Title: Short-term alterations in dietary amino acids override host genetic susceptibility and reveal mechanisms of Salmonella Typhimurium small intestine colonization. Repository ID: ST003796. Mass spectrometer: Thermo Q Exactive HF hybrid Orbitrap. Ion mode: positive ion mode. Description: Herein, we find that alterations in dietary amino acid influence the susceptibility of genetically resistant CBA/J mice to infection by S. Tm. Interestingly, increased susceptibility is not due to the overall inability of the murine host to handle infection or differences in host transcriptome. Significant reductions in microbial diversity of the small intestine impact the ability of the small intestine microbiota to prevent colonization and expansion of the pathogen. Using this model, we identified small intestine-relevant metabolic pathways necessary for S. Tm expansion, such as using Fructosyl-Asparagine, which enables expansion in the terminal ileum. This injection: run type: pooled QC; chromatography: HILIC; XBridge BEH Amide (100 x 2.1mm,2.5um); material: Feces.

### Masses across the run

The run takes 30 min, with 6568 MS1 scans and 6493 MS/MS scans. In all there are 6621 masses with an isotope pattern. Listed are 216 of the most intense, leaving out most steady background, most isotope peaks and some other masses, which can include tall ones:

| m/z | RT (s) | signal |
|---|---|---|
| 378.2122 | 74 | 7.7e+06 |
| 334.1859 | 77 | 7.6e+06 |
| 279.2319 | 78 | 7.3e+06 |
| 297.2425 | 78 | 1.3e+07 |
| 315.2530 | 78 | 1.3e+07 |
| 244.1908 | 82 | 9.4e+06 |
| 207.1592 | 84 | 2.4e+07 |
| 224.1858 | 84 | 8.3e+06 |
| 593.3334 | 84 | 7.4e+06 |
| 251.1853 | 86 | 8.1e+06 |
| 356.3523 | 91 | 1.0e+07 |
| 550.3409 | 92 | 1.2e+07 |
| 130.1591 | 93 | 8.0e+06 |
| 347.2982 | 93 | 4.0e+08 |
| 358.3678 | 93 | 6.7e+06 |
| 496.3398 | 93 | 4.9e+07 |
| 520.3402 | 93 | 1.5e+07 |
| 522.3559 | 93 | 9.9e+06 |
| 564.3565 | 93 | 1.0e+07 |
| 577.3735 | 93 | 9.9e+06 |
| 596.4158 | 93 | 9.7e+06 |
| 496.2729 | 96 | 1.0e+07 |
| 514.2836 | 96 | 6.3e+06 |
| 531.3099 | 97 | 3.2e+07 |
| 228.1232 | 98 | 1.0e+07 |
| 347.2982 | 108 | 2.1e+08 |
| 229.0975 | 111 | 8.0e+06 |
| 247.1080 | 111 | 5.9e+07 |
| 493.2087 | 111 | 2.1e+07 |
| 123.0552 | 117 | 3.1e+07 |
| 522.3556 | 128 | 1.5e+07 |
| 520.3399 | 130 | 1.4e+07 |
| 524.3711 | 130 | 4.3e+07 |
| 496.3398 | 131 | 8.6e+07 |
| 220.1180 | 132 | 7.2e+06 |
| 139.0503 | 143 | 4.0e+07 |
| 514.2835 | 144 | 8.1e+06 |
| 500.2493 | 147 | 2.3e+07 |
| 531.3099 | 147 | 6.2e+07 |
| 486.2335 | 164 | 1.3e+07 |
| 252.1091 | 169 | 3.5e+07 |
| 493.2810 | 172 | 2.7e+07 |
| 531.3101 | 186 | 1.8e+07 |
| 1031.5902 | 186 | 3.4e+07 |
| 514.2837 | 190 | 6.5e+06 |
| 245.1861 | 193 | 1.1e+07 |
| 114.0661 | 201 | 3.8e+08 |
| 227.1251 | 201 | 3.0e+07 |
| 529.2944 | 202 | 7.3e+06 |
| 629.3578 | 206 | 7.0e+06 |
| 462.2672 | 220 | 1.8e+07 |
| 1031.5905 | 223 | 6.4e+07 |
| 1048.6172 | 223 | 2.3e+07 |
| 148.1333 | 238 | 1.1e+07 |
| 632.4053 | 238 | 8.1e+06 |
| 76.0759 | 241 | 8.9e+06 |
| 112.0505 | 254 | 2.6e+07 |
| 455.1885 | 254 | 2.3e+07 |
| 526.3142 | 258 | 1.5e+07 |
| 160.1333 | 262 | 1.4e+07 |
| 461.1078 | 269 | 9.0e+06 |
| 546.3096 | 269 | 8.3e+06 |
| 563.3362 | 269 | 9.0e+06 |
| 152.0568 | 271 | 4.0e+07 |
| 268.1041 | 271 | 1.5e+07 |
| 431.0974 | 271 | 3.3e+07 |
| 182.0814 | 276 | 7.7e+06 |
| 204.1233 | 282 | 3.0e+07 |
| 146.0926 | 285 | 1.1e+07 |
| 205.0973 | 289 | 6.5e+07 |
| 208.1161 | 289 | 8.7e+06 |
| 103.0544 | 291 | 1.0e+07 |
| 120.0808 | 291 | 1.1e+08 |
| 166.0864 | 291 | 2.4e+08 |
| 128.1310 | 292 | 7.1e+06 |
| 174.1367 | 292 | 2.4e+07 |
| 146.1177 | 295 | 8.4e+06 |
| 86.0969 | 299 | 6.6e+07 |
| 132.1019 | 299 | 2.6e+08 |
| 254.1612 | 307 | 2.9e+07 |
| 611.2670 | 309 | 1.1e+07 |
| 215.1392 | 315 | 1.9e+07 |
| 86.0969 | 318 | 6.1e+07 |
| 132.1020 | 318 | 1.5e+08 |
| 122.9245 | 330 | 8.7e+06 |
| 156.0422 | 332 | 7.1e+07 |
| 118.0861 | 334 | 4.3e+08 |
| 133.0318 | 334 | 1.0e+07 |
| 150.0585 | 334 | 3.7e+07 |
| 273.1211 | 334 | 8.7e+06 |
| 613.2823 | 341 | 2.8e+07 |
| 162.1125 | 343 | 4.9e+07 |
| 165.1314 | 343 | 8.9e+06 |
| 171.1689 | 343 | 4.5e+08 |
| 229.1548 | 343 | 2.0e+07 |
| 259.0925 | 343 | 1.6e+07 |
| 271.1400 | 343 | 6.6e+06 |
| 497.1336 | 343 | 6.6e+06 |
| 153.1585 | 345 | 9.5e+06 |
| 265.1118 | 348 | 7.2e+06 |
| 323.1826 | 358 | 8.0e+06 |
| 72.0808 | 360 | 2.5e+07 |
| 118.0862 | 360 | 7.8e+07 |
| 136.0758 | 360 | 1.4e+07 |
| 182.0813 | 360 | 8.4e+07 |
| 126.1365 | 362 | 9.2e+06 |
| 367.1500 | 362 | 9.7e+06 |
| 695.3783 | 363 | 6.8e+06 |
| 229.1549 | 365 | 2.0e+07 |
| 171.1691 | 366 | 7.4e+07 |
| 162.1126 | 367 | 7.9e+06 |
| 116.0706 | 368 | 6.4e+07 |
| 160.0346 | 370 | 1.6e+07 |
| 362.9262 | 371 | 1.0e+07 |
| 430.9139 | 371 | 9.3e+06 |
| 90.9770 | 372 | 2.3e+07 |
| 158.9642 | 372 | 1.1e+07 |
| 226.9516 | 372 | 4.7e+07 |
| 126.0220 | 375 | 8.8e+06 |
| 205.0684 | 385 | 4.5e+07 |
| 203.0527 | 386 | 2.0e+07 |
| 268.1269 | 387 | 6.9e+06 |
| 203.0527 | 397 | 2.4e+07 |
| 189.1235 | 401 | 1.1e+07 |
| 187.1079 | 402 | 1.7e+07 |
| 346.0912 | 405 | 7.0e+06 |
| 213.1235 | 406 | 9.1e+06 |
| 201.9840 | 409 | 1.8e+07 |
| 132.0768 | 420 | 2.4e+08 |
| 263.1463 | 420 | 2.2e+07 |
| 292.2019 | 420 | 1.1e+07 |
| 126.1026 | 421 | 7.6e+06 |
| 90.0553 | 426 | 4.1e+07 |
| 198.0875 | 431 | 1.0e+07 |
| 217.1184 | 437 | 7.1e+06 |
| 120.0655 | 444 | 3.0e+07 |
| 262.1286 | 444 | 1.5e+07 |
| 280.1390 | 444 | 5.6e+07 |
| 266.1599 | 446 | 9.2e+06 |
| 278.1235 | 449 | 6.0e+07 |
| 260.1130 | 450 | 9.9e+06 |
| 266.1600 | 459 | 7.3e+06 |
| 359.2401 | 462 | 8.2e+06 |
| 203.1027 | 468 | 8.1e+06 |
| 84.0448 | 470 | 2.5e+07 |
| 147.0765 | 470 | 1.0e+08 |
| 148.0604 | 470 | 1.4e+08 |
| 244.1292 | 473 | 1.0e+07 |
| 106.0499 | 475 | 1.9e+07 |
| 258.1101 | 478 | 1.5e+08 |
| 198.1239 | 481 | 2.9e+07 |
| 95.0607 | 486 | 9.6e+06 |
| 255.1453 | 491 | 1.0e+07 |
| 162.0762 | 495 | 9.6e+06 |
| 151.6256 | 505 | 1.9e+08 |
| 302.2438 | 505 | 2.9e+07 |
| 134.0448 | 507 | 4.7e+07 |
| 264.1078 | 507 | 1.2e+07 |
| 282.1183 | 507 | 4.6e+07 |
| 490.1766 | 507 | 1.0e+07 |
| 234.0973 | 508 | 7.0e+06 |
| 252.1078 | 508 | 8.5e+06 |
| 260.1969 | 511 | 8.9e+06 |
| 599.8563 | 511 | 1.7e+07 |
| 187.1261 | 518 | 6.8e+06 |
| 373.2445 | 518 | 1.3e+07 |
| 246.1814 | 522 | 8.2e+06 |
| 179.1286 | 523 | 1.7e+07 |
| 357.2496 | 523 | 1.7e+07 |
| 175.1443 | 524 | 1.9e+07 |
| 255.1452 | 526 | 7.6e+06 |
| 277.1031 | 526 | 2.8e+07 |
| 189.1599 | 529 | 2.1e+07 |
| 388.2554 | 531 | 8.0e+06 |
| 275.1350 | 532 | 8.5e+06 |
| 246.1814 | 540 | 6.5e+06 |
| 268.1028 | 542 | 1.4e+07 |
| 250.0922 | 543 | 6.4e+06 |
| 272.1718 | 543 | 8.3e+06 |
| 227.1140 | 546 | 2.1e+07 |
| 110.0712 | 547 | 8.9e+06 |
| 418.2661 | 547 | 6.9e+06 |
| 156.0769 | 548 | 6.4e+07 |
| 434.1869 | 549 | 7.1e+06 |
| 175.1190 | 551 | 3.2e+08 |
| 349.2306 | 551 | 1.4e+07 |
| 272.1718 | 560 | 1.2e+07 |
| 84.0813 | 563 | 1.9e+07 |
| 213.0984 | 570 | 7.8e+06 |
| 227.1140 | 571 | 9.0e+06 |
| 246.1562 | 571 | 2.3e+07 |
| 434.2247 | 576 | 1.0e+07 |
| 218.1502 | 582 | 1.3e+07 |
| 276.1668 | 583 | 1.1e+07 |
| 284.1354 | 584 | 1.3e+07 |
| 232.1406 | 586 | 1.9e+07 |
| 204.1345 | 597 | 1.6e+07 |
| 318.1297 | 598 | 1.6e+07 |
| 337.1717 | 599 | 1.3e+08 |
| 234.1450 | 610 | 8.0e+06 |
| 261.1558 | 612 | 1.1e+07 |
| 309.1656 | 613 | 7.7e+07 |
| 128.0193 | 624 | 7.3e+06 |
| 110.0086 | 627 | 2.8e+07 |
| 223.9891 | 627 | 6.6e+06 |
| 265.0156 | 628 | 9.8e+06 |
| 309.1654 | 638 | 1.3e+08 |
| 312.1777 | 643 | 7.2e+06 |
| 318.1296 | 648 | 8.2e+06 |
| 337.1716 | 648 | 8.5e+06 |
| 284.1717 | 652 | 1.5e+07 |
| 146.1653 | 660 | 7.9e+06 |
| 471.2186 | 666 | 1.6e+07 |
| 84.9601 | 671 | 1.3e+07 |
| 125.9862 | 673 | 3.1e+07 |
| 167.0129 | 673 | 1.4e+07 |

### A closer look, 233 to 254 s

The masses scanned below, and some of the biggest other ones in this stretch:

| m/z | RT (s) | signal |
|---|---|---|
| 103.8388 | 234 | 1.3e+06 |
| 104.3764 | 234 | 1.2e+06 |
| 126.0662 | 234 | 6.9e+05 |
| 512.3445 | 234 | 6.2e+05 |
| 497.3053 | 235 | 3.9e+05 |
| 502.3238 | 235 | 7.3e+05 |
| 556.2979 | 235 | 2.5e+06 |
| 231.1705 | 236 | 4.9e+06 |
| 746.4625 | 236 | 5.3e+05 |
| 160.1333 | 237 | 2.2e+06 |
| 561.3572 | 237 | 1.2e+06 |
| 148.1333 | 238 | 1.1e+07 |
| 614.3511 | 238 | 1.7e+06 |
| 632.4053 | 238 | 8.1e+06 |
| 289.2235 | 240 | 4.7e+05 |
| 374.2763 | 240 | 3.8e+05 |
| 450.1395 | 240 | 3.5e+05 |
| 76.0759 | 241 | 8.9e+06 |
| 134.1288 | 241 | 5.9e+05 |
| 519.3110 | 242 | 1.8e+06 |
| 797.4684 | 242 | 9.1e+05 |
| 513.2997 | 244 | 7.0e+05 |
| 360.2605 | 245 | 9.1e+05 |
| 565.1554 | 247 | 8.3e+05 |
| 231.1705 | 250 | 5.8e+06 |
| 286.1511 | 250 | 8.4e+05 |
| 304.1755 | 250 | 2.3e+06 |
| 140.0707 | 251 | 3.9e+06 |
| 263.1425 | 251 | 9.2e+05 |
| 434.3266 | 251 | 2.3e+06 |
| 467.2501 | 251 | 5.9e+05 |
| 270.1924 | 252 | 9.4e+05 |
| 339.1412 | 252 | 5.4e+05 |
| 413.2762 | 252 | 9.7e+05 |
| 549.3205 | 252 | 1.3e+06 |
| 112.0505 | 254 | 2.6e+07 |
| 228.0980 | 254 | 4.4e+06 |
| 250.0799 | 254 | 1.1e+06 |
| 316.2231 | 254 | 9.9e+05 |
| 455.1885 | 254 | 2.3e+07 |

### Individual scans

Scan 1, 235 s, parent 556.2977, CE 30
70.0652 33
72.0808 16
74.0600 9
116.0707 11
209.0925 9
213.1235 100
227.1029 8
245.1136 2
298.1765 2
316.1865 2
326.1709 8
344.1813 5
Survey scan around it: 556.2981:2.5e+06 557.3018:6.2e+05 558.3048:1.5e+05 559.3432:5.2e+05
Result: Likely formula C25H41N5O9 ([M+H]+, ion C25H42N5O9+).
Ranked candidates for C25H41N5O9 [M+H]+: 20% CC(=O)NC(C(=O)NC(C(=O)NC(C(=O)N1CCCC1C(=O)N1CCCC1C(=O)O)C(C)C)C(C)O)C(C)O (in silico); 80% not listed
Assigned peaks: 70.0652 C4H8N+; 72.0808 C4H10N+; 74.0600 C3H8NO+; 116.0707 C5H10NO2+; 209.0925 C10H13N2O3+; 213.1235 C10H17N2O3+; 227.1029 C10H15N2O4+; 326.1709 C15H24N3O5+; 344.1813 C15H26N3O6+

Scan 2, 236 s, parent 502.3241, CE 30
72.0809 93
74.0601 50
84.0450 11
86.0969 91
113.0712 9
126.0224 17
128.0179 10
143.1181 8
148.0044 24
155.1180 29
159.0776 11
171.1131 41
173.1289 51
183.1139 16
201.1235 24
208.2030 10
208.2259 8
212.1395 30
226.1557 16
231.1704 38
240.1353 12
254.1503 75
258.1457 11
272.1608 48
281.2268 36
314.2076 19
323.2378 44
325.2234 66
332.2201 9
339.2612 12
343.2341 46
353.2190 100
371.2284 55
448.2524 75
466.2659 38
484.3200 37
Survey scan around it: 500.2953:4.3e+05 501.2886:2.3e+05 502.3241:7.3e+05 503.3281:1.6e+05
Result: Likely formula C23H43N5O7 ([M+H]+, ion C23H44N5O7+). Class: Polypeptides.
Assigned peaks: 72.0809 C4H10N+; 74.0601 C3H8NO+; 84.0450 C4H6NO+; 86.0969 C5H12N+; 113.0712 C5H9N2O+; 143.1181 C7H15N2O+; 155.1180 C8H15N2O+; 159.0776 C6H11N2O3+; 171.1131 C8H15N2O2+; 173.1289 C8H17N2O2+; 183.1139 C9H15N2O2+; 201.1235 C9H17N2O3+; 212.1395 C10H18N3O2+; 226.1557 C11H20N3O2+; 231.1704 C11H23N2O3+; 240.1353 C11H18N3O3+; 254.1503 C12H20N3O3+; 258.1457 C11H20N3O4+; 272.1608 C12H22N3O4+; 314.2076 C15H28N3O4+ (loss of C8H16N2O3); 339.2612 C14H35N4O5+ (loss of C9H9NO2); 343.2341 C16H31N4O4+ (loss of C7H13NO3); 353.2190 C17H29N4O4+ (loss of C6H15NO3); 371.2284 C17H31N4O5+ (loss of C6H13NO2)

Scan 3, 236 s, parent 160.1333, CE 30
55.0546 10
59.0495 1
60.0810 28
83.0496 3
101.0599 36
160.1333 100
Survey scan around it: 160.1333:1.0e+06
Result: The ion is C8H18NO2+.
Assigned peaks: 55.0546 C4H7+ (loss of C4H11NO2); 60.0810 C3H10N+ (loss of C5H8O2); 83.0496 C5H7O+; 101.0599 C5H9O2+ (loss of C3H9N); 160.1333 precursor

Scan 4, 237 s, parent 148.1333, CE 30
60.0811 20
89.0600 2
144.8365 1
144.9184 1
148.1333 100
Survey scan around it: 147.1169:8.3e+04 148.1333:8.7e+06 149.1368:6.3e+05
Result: The ion is C7H18NO2+.
Assigned peaks: 60.0811 C3H10N+ (loss of C4H8O2); 148.1333 precursor

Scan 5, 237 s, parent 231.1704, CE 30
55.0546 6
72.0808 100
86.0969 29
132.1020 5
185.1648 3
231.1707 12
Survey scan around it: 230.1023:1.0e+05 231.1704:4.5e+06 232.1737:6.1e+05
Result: The ion is C11H23N2O3+.
Assigned peaks: 55.0546 C4H7+ (loss of C7H16N2O3); 72.0808 C4H10N+ (loss of C7H13NO3); 86.0969 C5H12N+ (loss of C6H11NO3); 132.1020 C6H14NO2+ (loss of C5H9NO); 231.1707 precursor

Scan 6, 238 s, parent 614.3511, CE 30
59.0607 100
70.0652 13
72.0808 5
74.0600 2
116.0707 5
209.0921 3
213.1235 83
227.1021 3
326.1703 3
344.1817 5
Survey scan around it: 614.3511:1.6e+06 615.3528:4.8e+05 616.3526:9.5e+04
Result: Small ions: 70.0652 C4H8N+, 59.0607 C2H7N2+.

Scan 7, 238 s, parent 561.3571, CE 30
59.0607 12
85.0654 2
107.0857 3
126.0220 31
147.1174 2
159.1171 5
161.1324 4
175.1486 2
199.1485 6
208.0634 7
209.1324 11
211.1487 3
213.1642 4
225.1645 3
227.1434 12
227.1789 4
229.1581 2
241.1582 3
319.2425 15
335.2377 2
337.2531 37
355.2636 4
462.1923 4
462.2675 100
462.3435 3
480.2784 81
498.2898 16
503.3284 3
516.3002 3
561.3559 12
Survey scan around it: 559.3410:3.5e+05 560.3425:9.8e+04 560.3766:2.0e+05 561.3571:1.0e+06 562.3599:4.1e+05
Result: Likely formula C28H49NO7S ([M+NH4]+, ion C28H53N2O7S+). Class: Steroids and steroid derivatives.
Ranked candidates for C28H49NO7S [M+NH4]+: 7% CCOC1CCC2(C)C(C1)CC(O)C1C2CC(O)C2(C)C(C(C)CCC(=O)NCCS(=O)(=O)O)CCC12 (in silico); 6% CCOC1CC2CC(O)CCC2(C)C2CC(O)C3(C)C(C(C)CCC(=O)NCCS(=O)(=O)O)CCC3C12 (in silico); 87% not listed
Assigned peaks: 59.0607 C2H7N2+; 126.0220 C2H8NO3S+; 159.1171 C12H15+; 161.1324 C12H17+; 199.1485 C15H19+; 208.0634 C7H14NO4S+; 213.1642 C16H21+; 227.1434 C16H19O+; 319.2425 C16H35N2O2S+; 337.2531 C16H37N2O3S+; 462.2675 C26H40NO4S+; 480.2784 C26H42NO5S+; 498.2898 C26H44NO6S+; 561.3559 precursor

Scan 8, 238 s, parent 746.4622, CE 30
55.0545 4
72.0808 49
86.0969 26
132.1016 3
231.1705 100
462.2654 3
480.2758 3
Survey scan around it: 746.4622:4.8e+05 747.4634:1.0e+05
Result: Small ions: 86.0969 C5H12N+, 72.0808 C4H10N+. Commonly read as 86.0969 (leucine or isoleucine immonium), though other structures fit.

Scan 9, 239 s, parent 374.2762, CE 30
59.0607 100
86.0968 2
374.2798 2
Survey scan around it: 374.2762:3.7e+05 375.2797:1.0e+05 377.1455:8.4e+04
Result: Ranked ion formulas (unconfirmed): C17H36N5O4+, score 0.69. The first would be C17H35N5O4 as [M+H]+. Small ions: 59.0607 C2H7N2+.

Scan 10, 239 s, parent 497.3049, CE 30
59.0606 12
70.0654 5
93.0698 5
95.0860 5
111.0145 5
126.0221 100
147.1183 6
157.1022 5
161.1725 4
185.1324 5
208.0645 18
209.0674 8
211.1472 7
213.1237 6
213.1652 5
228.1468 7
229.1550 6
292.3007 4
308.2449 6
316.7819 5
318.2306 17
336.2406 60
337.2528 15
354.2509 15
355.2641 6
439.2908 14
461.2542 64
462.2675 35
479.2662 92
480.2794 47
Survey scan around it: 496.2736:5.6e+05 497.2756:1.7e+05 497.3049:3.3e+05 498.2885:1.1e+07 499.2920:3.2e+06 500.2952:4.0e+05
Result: Best ion formula, uncertain: C26H45N2O5S+.
Ranked candidates for C26H41NO5S [M+NH4]+: 6% CC(CCC(=O)NCCS(=O)(=O)O)C1CCC2C3C=CC4CC(=O)CCC4(C)C3CCC12C (in silico); 5% CC(CCC(=O)NCCS(=O)(=O)O)C1CCC2C3C(=O)CC4CC=CCC4(C)C3CCC12C (in silico); 89% not listed
Assigned peaks: 59.0606 C2H7N2+; 70.0654 C4H8N+; 93.0698 C7H9+; 95.0860 C7H11+; 126.0221 C2H8NO3S+; 157.1022 C12H13+; 185.1324 C14H17+; 208.0645 C7H14NO4S+; 213.1237 C10H17N2O3+; 229.1550 C11H21N2O3+; 318.2306 C19H30N2O2+•; 336.2406 C19H32N2O3+•; 354.2509 C19H34N2O4+•; 355.2641 C24H35O2+; 462.2675 C26H40NO4S+ (loss of H2O + NH3); 480.2794 C26H42NO5S+ (loss of NH3)

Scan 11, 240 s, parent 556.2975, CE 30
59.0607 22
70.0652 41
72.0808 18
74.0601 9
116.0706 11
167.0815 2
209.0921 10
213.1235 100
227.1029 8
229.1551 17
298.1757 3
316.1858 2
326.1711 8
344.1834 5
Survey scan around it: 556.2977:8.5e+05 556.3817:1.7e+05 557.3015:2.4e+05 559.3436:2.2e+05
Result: Likely formula C25H41N5O9 ([M+H]+, ion C25H42N5O9+).
Ranked candidates for C25H41N5O9 [M+H]+: 20% CC(=O)NC(C(=O)NC(C(=O)NC(C(=O)N1CCCC1C(=O)N1CCCC1C(=O)O)C(C)C)C(C)O)C(C)O (in silico); 80% not listed
Assigned peaks: 59.0607 C2H7N2+; 70.0652 C4H8N+; 72.0808 C4H10N+; 74.0601 C3H8NO+; 116.0706 C5H10NO2+; 209.0921 C10H13N2O3+; 213.1235 C10H17N2O3+; 227.1029 C10H15N2O4+; 229.1551 C11H21N2O3+; 326.1711 C15H24N3O5+

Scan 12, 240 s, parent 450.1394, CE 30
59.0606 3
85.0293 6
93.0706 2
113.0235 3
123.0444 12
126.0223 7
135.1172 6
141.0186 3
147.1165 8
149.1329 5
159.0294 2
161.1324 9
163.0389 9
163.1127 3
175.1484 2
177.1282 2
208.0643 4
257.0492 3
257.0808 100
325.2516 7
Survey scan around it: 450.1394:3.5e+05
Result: Likely formula C21H20O10 ([M+NH4]+, ion C21H24NO10+). Class: Isoflavonoids.
Ranked candidates for C21H20O10 [M+NH4]+: 18% O=C1c2ccc(O)cc2OCC1c1ccc(OC2OC(C(=O)O)C(O)C(O)C2O)cc1 (in silico); 11% Dihydrodaidzein 7-O-glucuronide, O=C1c2ccc(OC3OC(C(=O)O)C(O)C(O)C3O)cc2OCC1c1ccc(O)cc1; 71% not listed
Assigned peaks: 85.0293 C4H5O2+; 123.0444 C7H7O2+; 135.1172 C10H15+; 147.1165 C11H15+; 149.1329 C11H17+; 161.1324 C12H17+; 163.0389 C9H7O3+; 257.0808 C15H13O4+ (loss of C6H11NO6)

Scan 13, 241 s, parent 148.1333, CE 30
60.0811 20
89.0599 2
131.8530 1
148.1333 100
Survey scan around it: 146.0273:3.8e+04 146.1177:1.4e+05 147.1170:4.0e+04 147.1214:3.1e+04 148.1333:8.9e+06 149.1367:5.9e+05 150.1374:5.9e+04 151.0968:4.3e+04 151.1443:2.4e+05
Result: The ion is C7H18NO2+.
Assigned peaks: 60.0811 C3H10N+ (loss of C4H8O2); 148.1333 precursor

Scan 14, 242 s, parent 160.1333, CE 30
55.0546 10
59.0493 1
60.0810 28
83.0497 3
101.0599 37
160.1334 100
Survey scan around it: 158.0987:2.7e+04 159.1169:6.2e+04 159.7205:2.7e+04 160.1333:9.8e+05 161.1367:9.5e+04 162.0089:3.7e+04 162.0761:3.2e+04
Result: The ion is C8H18NO2+.
Assigned peaks: 55.0546 C4H7+ (loss of C4H11NO2); 60.0810 C3H10N+ (loss of C5H8O2); 83.0497 C5H7O+; 101.0599 C5H9O2+ (loss of C3H9N); 160.1334 precursor

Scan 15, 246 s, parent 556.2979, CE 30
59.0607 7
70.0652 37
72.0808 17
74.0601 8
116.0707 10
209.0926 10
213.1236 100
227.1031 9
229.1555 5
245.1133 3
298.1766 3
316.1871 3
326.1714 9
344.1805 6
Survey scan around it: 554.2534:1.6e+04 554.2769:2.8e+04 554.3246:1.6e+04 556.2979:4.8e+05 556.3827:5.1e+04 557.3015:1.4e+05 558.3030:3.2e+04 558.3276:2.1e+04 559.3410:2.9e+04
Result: Likely formula C25H41N5O9 ([M+H]+, ion C25H42N5O9+). Class: Polypeptides.
Ranked candidates for C25H41N5O9 [M+H]+: 20% CC(=O)NC(C(=O)NC(C(=O)NC(C(=O)N1CCCC1C(=O)N1CCCC1C(=O)O)C(C)C)C(C)O)C(C)O (in silico); 80% not listed
Assigned peaks: 59.0607 C2H7N2+; 70.0652 C4H8N+; 72.0808 C4H10N+; 74.0601 C3H8NO+; 116.0707 C5H10NO2+; 209.0926 C10H13N2O3+; 213.1236 C10H17N2O3+; 227.1031 C10H15N2O4+; 229.1555 C11H21N2O3+; 326.1714 C15H24N3O5+

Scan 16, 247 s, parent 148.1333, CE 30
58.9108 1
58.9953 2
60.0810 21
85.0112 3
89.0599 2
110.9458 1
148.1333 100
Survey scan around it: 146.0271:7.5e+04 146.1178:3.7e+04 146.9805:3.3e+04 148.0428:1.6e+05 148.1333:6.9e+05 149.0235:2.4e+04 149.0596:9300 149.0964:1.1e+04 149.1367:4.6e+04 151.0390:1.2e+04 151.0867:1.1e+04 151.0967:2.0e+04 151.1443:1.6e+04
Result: The ion is C7H18NO2+. Class: Organonitrogen compounds.
Ranked candidates for C7H18NO2 [M]+: 14% 2-(2-hydroxyethoxy)ethyl-trimethylazanium, C[N+](C)(C)CCOCCO; 8% CC(O)C(O)C[N+](C)(C)C (in silico); 5% 2,4-dihydroxybutyl(trimethyl)azanium, C[N+](C)(C)CC(O)CCO; 73% not listed
Assigned peaks: 60.0810 C3H10N+ (loss of C4H8O2); 148.1333 precursor

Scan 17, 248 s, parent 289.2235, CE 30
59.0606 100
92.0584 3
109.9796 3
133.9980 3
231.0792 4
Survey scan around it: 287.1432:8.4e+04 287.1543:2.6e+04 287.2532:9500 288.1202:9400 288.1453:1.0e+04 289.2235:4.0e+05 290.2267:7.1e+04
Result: Ranked ion formulas (unconfirmed): C13H29N4O3+, score 0.62. The first would be C13H28N4O3 as [M+H]+. Small ions: 59.0606 C2H7N2+.

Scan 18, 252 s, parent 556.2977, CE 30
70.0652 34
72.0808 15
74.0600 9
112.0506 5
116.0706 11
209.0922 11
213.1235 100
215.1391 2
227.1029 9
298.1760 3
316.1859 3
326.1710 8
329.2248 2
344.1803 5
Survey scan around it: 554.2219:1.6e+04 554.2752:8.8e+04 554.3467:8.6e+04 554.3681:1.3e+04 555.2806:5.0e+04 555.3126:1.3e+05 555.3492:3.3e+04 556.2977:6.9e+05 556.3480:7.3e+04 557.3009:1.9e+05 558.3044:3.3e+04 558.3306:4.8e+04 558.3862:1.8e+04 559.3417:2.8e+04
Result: Likely formula C25H41N5O9 ([M+H]+, ion C25H42N5O9+). Class: Polypeptides.
Ranked candidates for C25H41N5O9 [M+H]+: 20% CC(=O)NC(C(=O)NC(C(=O)NC(C(=O)N1CCCC1C(=O)N1CCCC1C(=O)O)C(C)C)C(C)O)C(C)O (in silico); 80% not listed
Assigned peaks: 70.0652 C4H8N+; 72.0808 C4H10N+; 74.0600 C3H8NO+; 112.0506 C4H6N3O+; 116.0706 C5H10NO2+; 209.0922 C10H13N2O3+; 213.1235 C10H17N2O3+; 227.1029 C10H15N2O4+; 326.1710 C15H24N3O5+

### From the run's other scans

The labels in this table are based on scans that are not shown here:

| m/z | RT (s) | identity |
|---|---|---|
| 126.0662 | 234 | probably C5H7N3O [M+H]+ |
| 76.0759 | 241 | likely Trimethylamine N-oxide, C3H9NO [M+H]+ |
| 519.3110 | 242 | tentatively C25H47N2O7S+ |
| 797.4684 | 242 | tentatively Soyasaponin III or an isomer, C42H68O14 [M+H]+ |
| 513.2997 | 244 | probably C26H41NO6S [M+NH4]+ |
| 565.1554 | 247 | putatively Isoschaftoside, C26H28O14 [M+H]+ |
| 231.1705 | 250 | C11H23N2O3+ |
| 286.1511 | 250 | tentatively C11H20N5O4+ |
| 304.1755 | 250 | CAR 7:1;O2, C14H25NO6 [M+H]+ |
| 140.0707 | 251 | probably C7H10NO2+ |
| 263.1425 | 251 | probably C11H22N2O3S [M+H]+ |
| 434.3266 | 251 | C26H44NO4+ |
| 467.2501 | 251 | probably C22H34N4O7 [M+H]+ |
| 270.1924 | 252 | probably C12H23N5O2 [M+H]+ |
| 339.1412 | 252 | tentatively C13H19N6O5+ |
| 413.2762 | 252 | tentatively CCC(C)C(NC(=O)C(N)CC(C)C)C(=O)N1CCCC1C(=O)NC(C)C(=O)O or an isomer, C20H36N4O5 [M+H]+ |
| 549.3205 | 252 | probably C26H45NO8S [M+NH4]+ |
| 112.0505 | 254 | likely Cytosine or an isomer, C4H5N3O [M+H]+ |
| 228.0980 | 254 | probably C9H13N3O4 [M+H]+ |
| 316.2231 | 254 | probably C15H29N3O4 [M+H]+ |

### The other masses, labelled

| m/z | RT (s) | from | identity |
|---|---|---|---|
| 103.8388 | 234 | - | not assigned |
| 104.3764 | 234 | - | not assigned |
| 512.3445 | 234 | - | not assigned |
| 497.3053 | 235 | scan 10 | tentatively C26H45N2O5S+ |
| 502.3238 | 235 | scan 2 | probably C23H43N5O7 [M+H]+ |
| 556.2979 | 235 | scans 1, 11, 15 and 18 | probably C25H41N5O9 [M+H]+ |
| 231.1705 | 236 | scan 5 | C11H23N2O3+ |
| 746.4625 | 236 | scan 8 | not assigned |
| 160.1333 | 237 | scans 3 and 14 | C8H18NO2+ |
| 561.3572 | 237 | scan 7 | probably C28H49NO7S [M+NH4]+ |
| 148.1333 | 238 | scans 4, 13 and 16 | C7H18NO2+ |
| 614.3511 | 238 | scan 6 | not assigned |
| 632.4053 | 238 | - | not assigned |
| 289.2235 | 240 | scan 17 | not assigned |
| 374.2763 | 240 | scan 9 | not assigned |
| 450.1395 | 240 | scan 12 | probably C21H20O10 [M+NH4]+ |
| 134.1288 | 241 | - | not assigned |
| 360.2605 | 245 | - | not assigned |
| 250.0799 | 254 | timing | probably [M+Na]+ of the molecule that gives 228.0980 (C9H13N3O4) |
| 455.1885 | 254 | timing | probably [2M+H]+ of the molecule that gives 228.0980 (C9H13N3O4) |

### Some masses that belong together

- At 254 s, 3 masses probably come from one molecule, C9H13N3O4: 228.0980 [M+H]+, 250.0799 [M+Na]+ and 455.1885 [2M+H]+.